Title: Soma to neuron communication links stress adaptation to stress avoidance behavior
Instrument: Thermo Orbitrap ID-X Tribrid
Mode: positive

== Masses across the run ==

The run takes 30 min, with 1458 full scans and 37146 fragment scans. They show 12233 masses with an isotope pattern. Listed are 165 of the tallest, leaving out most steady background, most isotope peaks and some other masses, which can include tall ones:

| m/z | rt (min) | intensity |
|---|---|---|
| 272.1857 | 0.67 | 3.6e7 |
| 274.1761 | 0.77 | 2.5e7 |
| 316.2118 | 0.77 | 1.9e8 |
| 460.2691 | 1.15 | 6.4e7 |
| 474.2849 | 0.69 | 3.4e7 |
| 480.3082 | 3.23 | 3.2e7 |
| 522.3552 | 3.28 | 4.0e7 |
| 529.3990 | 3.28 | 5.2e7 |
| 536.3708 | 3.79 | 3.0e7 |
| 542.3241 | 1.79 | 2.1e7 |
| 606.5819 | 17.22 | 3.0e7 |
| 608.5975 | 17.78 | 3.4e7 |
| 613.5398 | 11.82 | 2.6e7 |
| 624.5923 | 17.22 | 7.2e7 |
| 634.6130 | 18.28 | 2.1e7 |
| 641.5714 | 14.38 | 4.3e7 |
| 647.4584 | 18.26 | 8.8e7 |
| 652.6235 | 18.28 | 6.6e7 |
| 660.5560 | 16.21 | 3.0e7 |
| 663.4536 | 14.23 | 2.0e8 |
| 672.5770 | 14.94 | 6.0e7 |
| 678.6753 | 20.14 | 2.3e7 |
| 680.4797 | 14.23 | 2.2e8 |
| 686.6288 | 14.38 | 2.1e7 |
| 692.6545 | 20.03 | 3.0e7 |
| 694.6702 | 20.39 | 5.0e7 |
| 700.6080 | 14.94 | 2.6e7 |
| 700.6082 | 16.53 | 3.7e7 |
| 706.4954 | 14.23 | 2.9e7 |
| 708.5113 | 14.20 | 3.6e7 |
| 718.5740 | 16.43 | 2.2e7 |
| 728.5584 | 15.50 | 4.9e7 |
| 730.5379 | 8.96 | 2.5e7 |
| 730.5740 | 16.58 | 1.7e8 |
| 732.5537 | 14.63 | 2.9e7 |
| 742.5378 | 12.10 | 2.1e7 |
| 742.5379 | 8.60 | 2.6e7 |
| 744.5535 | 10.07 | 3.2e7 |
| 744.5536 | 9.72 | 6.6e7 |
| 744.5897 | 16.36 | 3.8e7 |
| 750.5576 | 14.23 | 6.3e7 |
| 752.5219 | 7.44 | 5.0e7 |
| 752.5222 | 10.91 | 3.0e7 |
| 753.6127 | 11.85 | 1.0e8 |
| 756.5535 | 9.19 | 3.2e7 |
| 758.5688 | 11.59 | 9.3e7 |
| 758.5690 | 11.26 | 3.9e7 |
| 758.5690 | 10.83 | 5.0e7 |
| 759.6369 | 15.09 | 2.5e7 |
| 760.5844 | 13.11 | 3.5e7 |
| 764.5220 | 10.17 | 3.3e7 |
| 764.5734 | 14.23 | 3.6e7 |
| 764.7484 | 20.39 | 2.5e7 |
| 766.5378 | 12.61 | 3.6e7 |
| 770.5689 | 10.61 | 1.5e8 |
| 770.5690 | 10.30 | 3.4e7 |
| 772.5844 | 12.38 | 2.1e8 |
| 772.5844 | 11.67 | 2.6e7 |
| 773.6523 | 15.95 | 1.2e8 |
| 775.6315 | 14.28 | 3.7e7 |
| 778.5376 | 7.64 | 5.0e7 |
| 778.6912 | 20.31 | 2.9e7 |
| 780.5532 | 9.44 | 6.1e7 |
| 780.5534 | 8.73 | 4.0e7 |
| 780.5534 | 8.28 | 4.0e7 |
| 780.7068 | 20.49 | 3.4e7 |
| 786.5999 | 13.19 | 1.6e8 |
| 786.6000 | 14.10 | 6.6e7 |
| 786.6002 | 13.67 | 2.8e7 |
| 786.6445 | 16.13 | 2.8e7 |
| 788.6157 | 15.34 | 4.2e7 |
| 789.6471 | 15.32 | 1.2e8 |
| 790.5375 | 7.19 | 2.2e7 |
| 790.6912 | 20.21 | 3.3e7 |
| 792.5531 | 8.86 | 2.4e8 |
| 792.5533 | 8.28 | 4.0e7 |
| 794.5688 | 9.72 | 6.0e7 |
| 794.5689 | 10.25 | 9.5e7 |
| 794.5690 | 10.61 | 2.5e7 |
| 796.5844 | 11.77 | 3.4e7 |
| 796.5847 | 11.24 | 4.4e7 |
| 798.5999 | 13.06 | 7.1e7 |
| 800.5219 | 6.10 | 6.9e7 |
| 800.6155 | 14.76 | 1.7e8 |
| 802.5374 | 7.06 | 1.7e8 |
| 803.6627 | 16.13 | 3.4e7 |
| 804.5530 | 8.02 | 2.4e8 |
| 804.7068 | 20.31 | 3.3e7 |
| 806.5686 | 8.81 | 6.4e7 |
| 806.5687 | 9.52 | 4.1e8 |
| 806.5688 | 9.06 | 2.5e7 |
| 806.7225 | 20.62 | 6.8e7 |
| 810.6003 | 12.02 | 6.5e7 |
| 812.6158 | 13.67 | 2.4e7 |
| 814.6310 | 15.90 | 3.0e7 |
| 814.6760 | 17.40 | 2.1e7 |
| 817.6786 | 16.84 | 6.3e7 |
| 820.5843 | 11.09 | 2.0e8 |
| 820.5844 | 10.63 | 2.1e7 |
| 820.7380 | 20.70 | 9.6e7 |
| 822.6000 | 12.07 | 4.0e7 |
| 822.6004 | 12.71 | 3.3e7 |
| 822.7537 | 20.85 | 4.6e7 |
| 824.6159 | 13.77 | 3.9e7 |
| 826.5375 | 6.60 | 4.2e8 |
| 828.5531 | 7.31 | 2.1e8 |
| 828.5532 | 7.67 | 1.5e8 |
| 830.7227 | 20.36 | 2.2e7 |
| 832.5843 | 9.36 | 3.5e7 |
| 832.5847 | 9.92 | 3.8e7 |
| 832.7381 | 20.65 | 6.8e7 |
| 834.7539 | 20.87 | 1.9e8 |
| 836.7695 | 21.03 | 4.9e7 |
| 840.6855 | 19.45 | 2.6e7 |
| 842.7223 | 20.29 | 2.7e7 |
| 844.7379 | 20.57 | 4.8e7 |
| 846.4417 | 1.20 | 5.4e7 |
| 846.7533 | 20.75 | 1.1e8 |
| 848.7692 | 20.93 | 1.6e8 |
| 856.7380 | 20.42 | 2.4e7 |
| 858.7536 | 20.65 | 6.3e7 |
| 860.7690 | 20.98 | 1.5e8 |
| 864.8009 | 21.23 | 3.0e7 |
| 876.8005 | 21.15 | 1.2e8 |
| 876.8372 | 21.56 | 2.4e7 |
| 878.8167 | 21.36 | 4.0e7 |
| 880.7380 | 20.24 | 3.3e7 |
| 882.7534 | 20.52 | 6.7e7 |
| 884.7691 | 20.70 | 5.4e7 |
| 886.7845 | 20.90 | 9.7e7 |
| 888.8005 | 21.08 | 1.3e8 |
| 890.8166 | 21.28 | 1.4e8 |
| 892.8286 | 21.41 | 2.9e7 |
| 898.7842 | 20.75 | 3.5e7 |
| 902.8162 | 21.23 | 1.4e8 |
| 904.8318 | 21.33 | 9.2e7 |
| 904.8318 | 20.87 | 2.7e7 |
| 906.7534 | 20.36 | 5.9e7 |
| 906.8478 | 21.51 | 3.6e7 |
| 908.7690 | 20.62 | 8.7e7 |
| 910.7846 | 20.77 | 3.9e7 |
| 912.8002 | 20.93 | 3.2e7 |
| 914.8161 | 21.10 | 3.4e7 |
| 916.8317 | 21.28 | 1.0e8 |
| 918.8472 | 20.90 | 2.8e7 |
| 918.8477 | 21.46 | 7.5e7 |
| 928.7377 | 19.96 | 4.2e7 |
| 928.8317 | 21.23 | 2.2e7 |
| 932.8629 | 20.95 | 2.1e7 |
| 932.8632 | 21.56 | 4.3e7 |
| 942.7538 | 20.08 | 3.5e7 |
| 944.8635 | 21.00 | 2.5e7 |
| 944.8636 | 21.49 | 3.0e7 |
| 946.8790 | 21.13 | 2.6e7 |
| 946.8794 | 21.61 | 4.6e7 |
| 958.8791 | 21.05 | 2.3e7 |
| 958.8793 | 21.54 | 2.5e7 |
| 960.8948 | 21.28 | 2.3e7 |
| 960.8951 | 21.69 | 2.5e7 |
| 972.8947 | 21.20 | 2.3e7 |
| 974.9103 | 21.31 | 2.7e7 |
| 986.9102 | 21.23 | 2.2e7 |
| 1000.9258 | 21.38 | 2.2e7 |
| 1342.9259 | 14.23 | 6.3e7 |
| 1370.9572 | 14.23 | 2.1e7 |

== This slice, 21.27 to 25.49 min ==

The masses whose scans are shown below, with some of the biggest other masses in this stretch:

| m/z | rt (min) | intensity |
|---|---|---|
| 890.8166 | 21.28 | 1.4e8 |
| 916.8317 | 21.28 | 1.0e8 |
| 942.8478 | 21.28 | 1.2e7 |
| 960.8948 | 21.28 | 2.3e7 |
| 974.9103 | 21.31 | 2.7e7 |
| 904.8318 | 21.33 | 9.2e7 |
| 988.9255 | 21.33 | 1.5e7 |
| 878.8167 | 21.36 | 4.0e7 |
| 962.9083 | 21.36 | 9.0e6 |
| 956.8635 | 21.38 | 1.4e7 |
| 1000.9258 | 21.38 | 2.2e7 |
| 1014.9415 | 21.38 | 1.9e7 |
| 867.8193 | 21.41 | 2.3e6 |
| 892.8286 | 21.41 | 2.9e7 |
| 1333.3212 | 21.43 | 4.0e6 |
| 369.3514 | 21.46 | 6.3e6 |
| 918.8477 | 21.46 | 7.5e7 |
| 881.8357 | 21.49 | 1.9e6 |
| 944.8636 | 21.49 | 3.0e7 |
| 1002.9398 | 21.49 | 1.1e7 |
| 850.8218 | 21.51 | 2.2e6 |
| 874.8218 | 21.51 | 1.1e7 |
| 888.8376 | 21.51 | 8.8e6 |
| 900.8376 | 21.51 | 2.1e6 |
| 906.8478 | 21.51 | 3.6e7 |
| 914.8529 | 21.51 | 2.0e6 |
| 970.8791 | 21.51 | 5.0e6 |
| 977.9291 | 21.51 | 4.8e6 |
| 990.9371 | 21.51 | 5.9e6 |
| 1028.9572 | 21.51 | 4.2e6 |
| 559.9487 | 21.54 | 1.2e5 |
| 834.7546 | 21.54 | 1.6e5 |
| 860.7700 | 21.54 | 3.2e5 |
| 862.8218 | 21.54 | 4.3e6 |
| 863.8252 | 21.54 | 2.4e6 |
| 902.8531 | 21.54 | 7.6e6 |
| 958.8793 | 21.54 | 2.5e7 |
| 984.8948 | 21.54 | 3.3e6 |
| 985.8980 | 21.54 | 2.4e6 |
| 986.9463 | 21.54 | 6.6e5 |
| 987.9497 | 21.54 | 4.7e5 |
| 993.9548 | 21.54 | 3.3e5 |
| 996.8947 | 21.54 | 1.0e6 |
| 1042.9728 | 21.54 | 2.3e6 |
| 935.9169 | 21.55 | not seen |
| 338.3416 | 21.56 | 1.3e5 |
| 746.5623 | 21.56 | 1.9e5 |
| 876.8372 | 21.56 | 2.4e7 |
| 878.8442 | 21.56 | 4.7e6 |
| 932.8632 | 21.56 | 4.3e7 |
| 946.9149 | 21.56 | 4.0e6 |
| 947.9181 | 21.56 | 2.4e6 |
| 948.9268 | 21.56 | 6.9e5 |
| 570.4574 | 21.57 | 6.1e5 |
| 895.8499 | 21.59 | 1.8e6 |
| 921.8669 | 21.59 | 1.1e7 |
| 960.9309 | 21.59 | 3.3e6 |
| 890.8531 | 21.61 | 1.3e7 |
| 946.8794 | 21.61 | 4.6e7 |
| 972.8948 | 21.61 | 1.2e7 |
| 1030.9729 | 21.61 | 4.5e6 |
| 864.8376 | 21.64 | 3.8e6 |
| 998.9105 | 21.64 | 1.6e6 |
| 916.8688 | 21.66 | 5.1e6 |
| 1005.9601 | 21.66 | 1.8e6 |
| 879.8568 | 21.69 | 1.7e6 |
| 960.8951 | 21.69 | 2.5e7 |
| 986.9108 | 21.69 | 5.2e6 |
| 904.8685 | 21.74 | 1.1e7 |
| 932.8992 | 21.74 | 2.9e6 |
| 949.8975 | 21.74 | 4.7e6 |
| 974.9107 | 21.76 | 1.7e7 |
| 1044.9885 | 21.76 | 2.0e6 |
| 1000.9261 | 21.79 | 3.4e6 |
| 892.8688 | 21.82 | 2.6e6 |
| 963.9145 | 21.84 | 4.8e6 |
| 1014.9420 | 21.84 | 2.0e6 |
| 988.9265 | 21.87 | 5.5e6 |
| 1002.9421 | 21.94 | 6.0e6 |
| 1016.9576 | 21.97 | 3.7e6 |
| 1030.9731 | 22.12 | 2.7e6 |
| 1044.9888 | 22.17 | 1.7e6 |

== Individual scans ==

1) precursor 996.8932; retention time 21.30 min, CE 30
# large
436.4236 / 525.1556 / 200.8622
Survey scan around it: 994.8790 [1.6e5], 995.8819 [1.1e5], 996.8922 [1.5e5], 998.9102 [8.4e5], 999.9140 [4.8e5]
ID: Tentative composition C64H118NO6+. This scan alone may not settle the call. Some main peaks are unassigned, so the spectrum may be mixed.

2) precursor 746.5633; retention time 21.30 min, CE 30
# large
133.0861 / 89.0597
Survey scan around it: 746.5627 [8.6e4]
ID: Tentative composition C37H80NO13+.
Peak assignments: m/z 89.0597 C4H9O2+ | m/z 133.0861 C6H13O3+

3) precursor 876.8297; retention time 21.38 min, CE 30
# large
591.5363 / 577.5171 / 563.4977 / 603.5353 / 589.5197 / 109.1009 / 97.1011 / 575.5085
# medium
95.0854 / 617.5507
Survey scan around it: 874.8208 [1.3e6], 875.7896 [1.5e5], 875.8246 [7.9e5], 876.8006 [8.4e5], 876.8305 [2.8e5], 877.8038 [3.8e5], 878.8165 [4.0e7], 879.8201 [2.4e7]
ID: Tentative composition C56H108NO5+. The selected precursor is its M+2 isotope peak. The spectrum may be mixed.

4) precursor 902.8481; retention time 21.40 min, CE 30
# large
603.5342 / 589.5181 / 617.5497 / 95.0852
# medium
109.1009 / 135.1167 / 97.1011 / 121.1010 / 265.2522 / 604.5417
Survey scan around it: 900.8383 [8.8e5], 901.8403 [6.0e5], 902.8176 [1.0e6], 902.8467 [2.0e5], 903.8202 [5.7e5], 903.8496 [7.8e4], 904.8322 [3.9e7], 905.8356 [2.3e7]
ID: Small ions: 135.1167 C10H15+, 121.1010 C9H13+, 109.1009 C8H13+, 97.1011 C7H13+, 95.0852 C7H11+. The spectrum may be mixed.

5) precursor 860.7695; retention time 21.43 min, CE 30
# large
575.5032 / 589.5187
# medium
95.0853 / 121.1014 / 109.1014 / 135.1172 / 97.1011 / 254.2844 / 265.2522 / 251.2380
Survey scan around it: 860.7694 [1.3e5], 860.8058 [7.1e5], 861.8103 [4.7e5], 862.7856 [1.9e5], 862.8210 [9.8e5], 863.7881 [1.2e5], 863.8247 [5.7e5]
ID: C54H102NO6+; most likely C54H98O6 as [M+NH4]+. No structure assigned. Likely class: Glycerolipids. The spectrum may be mixed.
Peak assignments: m/z 95.0853 C7H11+ | m/z 97.1011 C7H13+ | m/z 109.1014 C8H13+ | m/z 121.1014 C9H13+ | m/z 135.1172 C10H15+ | m/z 254.2844 C17H36N+ | m/z 265.2522 C18H33O+ | m/z 575.5032 C37H67O4+ | m/z 589.5187 C38H69O4+

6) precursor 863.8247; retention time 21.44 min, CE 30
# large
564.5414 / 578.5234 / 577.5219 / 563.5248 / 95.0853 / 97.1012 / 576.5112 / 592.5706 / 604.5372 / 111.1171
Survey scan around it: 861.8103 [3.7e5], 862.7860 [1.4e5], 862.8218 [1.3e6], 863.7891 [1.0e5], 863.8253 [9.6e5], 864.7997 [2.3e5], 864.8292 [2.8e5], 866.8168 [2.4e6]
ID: Tentative composition C55H108NO5+. The selected precursor is its M+1 isotope peak.

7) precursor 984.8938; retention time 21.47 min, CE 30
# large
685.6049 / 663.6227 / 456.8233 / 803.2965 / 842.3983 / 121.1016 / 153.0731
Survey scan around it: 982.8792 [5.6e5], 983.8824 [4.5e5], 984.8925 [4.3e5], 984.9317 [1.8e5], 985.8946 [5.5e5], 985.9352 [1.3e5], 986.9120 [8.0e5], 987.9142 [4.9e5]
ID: The ion is C61H119NNaO6+. This ion alone may not settle the call.

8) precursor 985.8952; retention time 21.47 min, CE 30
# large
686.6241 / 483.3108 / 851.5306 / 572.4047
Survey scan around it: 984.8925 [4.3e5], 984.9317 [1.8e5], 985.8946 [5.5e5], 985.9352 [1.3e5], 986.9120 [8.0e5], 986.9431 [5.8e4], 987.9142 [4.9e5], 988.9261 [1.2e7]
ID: Tentative composition C63H118NO6+. The selected precursor is its M+1 isotope peak.

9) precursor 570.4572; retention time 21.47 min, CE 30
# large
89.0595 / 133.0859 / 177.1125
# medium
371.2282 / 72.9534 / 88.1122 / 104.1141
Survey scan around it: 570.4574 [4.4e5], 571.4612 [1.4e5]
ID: C29H64NO9+; most likely C29H60O9 as [M+NH4]+. No structure assigned. Likely class: Organooxygen compounds.
Peak assignments: m/z 89.0595 C4H9O2+ | m/z 133.0859 C6H13O3+ | m/z 177.1125 C8H17O4+
Chance of each structure for C29H60O9 [M+NH4]+: CCCCCCCCCCCC(C)OCCOCCOCCOCCOCCOCCOCCOCCO 0.26 | CCCCCCCCCCCCCOCCOCCOCCOCCOCCOCCOCCOCCO 0.14 | CCCCCCCCCCC(CC)OCCOCCOCCOCCOCCOCCOCCOCCO (in silico) 0.04 | CCCCCCC(CCCCCC)OCCOCCOCCOCCOCCOCCOCCOCCO (in silico) 0.03 | other 0.53

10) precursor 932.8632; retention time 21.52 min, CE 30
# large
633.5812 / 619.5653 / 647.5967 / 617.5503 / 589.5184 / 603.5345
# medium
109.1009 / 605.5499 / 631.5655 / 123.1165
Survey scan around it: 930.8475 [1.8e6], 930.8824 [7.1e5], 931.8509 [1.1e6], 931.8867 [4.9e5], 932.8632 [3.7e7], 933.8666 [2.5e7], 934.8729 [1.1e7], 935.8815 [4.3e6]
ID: Lipid: TG 56:2 (C59H110O6, [M+NH4]+).
Peak assignments: m/z 109.1009 C8H13+ | m/z 123.1165 C9H15+ | m/z 589.5184 C38H69O4+ | m/z 603.5345 C39H71O4+ | m/z 605.5499 C39H73O4+ | m/z 617.5503 C40H73O4+ | m/z 619.5653 C40H75O4+ | m/z 631.5655 C41H75O4+ | m/z 633.5812 C41H77O4+ | m/z 647.5967 C42H79O4+

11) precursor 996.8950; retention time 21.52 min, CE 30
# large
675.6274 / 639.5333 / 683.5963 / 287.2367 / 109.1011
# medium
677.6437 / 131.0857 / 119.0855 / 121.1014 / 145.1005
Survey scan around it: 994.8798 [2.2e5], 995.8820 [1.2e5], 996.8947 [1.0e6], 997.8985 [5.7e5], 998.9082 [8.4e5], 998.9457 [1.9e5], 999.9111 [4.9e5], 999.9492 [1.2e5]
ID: Tentative composition C64H118NO6+.
Peak assignments: m/z 109.1011 C8H13+ | m/z 119.0855 C9H11+ | m/z 121.1014 C9H13+ | m/z 131.0857 C10H11+ | m/z 145.1005 C11H13+ | m/z 287.2367 C20H31O+ | m/z 639.5333 C42H71O4+ | m/z 675.6274 C44H83O4+ | m/z 677.6437 C44H85O4+ | m/z 683.5963 C45H79O4+

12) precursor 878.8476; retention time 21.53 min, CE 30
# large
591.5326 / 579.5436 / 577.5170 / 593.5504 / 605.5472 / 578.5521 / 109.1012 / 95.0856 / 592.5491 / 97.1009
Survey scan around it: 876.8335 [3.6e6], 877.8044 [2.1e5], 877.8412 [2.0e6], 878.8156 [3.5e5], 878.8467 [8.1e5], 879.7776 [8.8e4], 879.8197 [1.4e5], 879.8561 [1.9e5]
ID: Tentative composition C56H110NO5+. The selected precursor is its M+2 isotope peak.

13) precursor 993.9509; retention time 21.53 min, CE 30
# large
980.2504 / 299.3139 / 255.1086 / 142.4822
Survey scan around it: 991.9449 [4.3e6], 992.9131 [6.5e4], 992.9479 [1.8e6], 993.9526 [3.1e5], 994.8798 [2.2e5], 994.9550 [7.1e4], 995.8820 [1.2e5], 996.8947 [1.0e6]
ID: Tentative composition C62H125N2O6+. This ion alone may not settle the call. Some main peaks are unassigned, so the spectrum may be mixed.

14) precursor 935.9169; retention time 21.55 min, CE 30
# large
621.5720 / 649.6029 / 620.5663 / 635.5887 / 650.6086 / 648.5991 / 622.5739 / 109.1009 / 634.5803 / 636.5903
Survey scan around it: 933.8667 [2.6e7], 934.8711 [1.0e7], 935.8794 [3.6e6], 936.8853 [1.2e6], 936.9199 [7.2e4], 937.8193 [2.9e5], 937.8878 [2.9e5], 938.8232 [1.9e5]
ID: Small ions: 109.1009 C8H13+.

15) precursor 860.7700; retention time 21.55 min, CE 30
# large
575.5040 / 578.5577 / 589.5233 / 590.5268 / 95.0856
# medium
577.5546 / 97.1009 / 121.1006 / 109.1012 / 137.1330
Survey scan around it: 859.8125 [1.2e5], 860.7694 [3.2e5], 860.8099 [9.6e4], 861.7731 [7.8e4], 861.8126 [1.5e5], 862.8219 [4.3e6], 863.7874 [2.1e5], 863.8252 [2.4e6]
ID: Lipid: TG 51:3 (C54H98O6, [M+NH4]+). Only the total of carbons and double bonds is known.
Peak assignments: m/z 95.0856 C7H11+ | m/z 97.1009 C7H13+ | m/z 109.1012 C8H13+ | m/z 121.1006 C9H13+ | m/z 137.1330 C10H17+ | m/z 577.5546 C38H73O3+ | m/z 590.5268 C38H70O4+•

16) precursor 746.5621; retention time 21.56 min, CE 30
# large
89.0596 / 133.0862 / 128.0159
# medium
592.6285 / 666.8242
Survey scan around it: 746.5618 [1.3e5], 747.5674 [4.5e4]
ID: C37H80NO13+; most likely C37H76O13 as [M+NH4]+. No structure assigned.
Peak assignments: m/z 89.0596 C4H9O2+ | m/z 133.0862 C6H13O3+
Chance of each structure for C37H76O13 [M+NH4]+: CCCCCCCCCCCCCOCCOCCOCCOCCOCCOCCOCCOCCOCCOCCOCCOCCO 0.10 | other 0.90

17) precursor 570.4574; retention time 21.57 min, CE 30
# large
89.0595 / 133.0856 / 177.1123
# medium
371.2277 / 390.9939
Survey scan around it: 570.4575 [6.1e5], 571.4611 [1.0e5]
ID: C29H64NO9+; most likely C29H60O9 as [M+NH4]+. No structure assigned. Likely class: Organooxygen compounds.
Peak assignments: m/z 89.0595 C4H9O2+ | m/z 133.0856 C6H13O3+ | m/z 177.1123 C8H17O4+ | m/z 371.2277 C16H35O9+
Chance of each structure for C29H60O9 [M+NH4]+: CCCCCCCCCCCC(C)OCCOCCOCCOCCOCCOCCOCCOCCO 0.26 | CCCCCCCCCCCCCOCCOCCOCCOCCOCCOCCOCCOCCO 0.14 | CCCCCCCCCCC(CC)OCCOCCOCCOCCOCCOCCOCCOCCO (in silico) 0.04 | CCCCCCC(CCCCCC)OCCOCCOCCOCCOCCOCCOCCOCCO (in silico) 0.03 | other 0.53

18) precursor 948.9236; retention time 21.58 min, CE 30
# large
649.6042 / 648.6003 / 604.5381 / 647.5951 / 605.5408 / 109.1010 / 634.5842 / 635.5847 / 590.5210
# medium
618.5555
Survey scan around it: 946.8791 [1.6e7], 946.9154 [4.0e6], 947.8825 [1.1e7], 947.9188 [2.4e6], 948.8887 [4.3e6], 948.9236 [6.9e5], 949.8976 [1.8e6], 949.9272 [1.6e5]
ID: Small ions: 109.1010 C8H13+. The spectrum may be mixed.

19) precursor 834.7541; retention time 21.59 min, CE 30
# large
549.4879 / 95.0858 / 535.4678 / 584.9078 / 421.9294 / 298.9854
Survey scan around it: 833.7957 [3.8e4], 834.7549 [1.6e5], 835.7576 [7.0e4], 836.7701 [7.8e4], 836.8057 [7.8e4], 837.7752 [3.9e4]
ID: Tentative composition C52H100NO6+.
Peak assignments: m/z 95.0858 C7H11+ | m/z 549.4879 C35H65O4+

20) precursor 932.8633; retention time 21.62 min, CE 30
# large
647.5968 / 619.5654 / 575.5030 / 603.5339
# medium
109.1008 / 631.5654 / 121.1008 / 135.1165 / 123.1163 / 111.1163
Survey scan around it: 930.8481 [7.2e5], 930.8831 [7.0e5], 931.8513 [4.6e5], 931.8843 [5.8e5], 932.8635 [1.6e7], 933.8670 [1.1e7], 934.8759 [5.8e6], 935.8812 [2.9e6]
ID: [M+NH4]+ of TG 56:2, C59H110O6 (rule-based lipid annotation).
Peak assignments: m/z 109.1008 C8H13+ | m/z 111.1163 C8H15+ | m/z 121.1008 C9H13+ | m/z 123.1163 C9H15+ | m/z 135.1165 C10H15+ | m/z 575.5030 C37H67O4+ | m/z 603.5339 C39H71O4+ | m/z 619.5654 C40H75O4+ | m/z 631.5654 C41H75O4+ | m/z 647.5968 C42H79O4+

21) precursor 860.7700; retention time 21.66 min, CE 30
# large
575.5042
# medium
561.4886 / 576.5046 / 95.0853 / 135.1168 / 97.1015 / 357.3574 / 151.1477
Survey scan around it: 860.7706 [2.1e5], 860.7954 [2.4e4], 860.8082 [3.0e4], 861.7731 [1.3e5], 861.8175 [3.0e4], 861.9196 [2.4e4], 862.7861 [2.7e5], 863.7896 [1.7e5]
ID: triacylglycerol; TG 51:3; C54H98O6; [M+NH4]+.
Peak assignments: m/z 95.0853 C7H11+ | m/z 97.1015 C7H13+ | m/z 135.1168 C10H15+ | m/z 151.1477 C11H19+

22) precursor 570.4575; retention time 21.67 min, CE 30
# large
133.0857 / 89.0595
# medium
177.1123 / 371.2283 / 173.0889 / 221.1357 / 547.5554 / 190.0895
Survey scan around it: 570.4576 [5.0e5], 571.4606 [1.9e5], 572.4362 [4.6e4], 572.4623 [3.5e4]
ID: C29H64NO9+; most likely C29H60O9 as [M+NH4]+. No structure assigned. Likely class: Organooxygen compounds.
Peak assignments: m/z 89.0595 C4H9O2+ | m/z 133.0857 C6H13O3+ | m/z 177.1123 C8H17O4+
Chance of each structure for C29H60O9 [M+NH4]+: CCCCCCCCCCCC(C)OCCOCCOCCOCCOCCOCCOCCOCCO 0.26 | CCCCCCCCCCCCCOCCOCCOCCOCCOCCOCCOCCOCCO 0.14 | CCCCCCCCCCC(CC)OCCOCCOCCOCCOCCOCCOCCOCCO (in silico) 0.04 | CCCCCCC(CCCCCC)OCCOCCOCCOCCOCCOCCOCCOCCO (in silico) 0.03 | other 0.53

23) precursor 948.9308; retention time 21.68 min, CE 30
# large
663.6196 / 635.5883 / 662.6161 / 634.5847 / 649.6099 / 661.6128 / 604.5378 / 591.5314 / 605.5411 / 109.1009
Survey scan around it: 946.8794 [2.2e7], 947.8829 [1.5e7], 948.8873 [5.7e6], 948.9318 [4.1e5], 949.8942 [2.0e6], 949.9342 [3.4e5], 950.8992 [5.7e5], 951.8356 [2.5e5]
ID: Small ions: 109.1009 C8H13+. The spectrum may be mixed.

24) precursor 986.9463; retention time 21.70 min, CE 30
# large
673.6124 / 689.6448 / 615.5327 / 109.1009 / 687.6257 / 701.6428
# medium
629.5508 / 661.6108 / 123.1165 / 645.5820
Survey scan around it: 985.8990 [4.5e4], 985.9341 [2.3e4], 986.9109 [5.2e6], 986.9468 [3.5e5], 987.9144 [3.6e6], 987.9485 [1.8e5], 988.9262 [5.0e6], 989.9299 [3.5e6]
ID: Tentative composition C64H124NO5+. This ion alone may not settle the call. The spectrum may be mixed.
Peak assignments: m/z 109.1009 C8H13+ | m/z 123.1165 C9H15+ | m/z 645.5820 C42H77O4+ | m/z 661.6108 C43H81O4+ | m/z 673.6124 C44H81O4+ | m/z 687.6257 C45H83O4+ | m/z 689.6448 C45H85O4+ | m/z 701.6428 C46H85O4+

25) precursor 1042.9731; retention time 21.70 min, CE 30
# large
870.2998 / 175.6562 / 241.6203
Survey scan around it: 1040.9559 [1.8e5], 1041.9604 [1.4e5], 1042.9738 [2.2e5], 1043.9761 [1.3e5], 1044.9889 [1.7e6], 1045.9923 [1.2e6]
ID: Tentative composition C67H128NO6+. This scan alone may not settle the call. Some main peaks are unassigned, so the spectrum may be mixed.

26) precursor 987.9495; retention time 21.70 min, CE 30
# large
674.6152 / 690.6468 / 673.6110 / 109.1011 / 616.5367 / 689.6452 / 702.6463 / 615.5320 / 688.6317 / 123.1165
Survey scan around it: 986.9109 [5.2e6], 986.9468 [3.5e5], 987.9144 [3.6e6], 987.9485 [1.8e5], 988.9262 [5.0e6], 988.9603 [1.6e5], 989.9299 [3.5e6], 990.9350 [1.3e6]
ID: Small ions: 123.1165 C9H15+, 109.1011 C8H13+. The spectrum may be mixed.

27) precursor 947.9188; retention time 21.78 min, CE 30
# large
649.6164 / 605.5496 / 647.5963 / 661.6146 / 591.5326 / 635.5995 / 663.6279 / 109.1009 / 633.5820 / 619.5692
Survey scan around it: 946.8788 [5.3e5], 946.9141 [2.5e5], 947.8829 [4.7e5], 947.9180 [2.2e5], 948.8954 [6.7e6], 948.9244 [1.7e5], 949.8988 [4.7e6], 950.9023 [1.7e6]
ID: Small ions: 109.1009 C8H13+. The spectrum may be mixed.

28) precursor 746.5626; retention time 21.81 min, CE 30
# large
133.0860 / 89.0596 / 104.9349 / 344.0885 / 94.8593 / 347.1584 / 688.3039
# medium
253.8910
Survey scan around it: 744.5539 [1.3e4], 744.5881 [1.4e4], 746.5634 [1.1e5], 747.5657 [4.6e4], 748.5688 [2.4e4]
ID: Tentative composition C37H80NO13+. This scan alone may not settle the call.
Peak assignments: m/z 89.0596 C4H9O2+ | m/z 133.0860 C6H13O3+
Chance of each structure for C37H76O13 [M+NH4]+: CCCCCCCCCCCCCOCCOCCOCCOCCOCCOCCOCCOCCOCCOCCOCCOCCO 0.25 | other 0.75

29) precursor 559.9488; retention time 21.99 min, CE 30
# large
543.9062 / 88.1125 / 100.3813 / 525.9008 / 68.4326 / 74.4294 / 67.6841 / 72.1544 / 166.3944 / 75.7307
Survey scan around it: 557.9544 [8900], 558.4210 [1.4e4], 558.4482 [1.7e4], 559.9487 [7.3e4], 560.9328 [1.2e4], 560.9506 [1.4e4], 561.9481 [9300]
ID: Likely inorganic or metal-containing ion. This scan alone may not settle the call.

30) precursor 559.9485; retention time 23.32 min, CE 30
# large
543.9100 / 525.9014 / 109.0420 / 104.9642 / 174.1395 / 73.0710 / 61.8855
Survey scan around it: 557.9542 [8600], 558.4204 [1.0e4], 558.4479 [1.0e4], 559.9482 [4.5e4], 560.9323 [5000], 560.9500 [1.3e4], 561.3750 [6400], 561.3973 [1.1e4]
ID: Likely inorganic or metal-containing ion.

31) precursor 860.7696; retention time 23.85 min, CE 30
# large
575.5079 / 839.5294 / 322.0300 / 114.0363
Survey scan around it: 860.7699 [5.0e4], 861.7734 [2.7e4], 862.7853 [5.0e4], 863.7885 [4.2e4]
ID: Tentative composition C54H102NO6+.

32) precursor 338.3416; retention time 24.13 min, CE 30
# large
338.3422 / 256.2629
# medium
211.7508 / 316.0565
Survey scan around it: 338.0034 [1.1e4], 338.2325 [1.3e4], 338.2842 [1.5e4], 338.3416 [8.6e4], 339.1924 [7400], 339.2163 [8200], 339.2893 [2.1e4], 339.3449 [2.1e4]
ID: The ion is C22H44NO+.
Peak assignments: m/z 256.2629 C16H34NO+ (C6H10 lost) | m/z 338.3422 precursor

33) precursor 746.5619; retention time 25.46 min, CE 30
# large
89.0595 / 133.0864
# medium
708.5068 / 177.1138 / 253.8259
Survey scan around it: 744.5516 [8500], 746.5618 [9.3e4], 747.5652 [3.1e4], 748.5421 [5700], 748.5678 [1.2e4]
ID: C37H80NO13+; most likely C37H76O13 as [M+NH4]+. No structure assigned.
Peak assignments: m/z 89.0595 C4H9O2+ | m/z 133.0864 C6H13O3+ | m/z 177.1138 C11H15NO+•
Chance of each structure for C37H76O13 [M+NH4]+: CCCCCCCCCCCCCOCCOCCOCCOCCOCCOCCOCCOCCOCCOCCOCCOCCO 0.18 | other 0.82

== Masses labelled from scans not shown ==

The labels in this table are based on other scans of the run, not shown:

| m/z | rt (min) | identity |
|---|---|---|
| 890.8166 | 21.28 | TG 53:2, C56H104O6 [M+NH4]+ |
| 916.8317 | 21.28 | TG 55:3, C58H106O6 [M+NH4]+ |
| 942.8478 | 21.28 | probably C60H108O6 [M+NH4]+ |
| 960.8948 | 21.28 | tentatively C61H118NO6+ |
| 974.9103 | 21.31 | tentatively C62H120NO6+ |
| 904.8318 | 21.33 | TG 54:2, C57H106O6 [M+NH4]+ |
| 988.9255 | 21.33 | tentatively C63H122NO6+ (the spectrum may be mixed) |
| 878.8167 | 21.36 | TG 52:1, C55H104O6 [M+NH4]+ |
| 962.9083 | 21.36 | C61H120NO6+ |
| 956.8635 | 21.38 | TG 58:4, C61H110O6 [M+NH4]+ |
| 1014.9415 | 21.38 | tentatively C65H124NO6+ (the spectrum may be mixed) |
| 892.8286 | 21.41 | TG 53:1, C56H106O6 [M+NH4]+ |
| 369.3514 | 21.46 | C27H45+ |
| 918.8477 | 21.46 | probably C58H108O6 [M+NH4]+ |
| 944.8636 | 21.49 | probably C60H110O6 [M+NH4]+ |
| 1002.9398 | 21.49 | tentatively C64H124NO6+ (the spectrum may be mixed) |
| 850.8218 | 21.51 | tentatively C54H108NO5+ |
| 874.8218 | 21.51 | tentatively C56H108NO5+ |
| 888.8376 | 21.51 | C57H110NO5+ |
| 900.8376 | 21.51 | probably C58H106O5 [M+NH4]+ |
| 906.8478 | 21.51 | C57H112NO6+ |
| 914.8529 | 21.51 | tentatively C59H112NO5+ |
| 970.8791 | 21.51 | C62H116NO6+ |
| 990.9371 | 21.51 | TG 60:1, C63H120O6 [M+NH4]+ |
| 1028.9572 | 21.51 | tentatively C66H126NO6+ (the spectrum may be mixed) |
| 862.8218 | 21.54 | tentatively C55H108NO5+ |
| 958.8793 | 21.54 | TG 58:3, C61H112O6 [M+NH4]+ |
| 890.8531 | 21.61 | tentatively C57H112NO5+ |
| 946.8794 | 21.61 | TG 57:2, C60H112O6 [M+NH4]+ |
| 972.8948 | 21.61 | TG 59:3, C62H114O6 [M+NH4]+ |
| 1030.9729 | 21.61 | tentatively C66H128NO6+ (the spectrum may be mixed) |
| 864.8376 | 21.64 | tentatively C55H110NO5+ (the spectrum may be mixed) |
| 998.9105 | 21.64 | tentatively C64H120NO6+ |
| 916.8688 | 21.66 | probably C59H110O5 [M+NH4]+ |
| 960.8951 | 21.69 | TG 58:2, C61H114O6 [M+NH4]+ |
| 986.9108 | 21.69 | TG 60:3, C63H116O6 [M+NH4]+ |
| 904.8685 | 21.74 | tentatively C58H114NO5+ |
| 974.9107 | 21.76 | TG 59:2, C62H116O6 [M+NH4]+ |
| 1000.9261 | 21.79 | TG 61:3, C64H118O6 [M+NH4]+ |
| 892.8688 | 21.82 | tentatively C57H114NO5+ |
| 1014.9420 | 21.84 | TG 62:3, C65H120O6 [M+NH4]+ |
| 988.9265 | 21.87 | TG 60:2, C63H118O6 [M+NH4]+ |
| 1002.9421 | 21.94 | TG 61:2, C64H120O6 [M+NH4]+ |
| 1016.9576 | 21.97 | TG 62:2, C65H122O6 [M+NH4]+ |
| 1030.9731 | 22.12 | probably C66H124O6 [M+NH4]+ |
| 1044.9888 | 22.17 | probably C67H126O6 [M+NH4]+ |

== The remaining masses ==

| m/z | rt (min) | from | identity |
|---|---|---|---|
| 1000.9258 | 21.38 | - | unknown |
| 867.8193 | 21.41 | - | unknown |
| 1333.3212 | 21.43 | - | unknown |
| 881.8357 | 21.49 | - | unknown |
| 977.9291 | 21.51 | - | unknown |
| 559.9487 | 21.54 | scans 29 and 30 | probably an inorganic or metal-containing ion |
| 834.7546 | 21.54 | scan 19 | tentatively C52H100NO6+ |
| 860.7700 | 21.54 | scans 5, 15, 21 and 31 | TG 51:3, C54H98O6 [M+NH4]+ |
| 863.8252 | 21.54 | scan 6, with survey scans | probably an isotope peak of 862.8218 |
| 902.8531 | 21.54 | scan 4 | unknown |
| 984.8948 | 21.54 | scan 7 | probably C61H119NNaO6+ |
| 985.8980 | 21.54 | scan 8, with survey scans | probably an isotope peak of 984.8948 |
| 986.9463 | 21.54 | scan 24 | tentatively C64H124NO5+ (the spectrum may be mixed) |
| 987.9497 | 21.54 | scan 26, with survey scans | probably an isotope peak of 986.9463 |
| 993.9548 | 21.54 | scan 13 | tentatively C62H125N2O6+ (the spectrum may be mixed) |
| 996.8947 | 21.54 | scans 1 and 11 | tentatively C64H118NO6+ (the spectrum may be mixed) |
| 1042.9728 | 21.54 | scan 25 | tentatively C67H128NO6+ (the spectrum may be mixed) |
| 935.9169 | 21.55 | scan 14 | unknown |
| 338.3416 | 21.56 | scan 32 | C22H44NO+ |
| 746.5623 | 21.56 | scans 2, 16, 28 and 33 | probably C37H76O13 [M+NH4]+ |
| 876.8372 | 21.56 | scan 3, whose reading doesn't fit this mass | unknown |
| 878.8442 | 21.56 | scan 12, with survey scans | probably an isotope peak of 876.8372 |
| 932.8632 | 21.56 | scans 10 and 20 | TG 56:2, C59H110O6 [M+NH4]+ |
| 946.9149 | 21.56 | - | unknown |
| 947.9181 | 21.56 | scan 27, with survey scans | probably an isotope peak of 946.9149 |
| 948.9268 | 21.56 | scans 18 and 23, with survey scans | probably an isotope peak of 946.9149 |
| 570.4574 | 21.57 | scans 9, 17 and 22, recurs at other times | probably C29H60O9 [M+NH4]+ (perhaps background, or a peak's tail) |
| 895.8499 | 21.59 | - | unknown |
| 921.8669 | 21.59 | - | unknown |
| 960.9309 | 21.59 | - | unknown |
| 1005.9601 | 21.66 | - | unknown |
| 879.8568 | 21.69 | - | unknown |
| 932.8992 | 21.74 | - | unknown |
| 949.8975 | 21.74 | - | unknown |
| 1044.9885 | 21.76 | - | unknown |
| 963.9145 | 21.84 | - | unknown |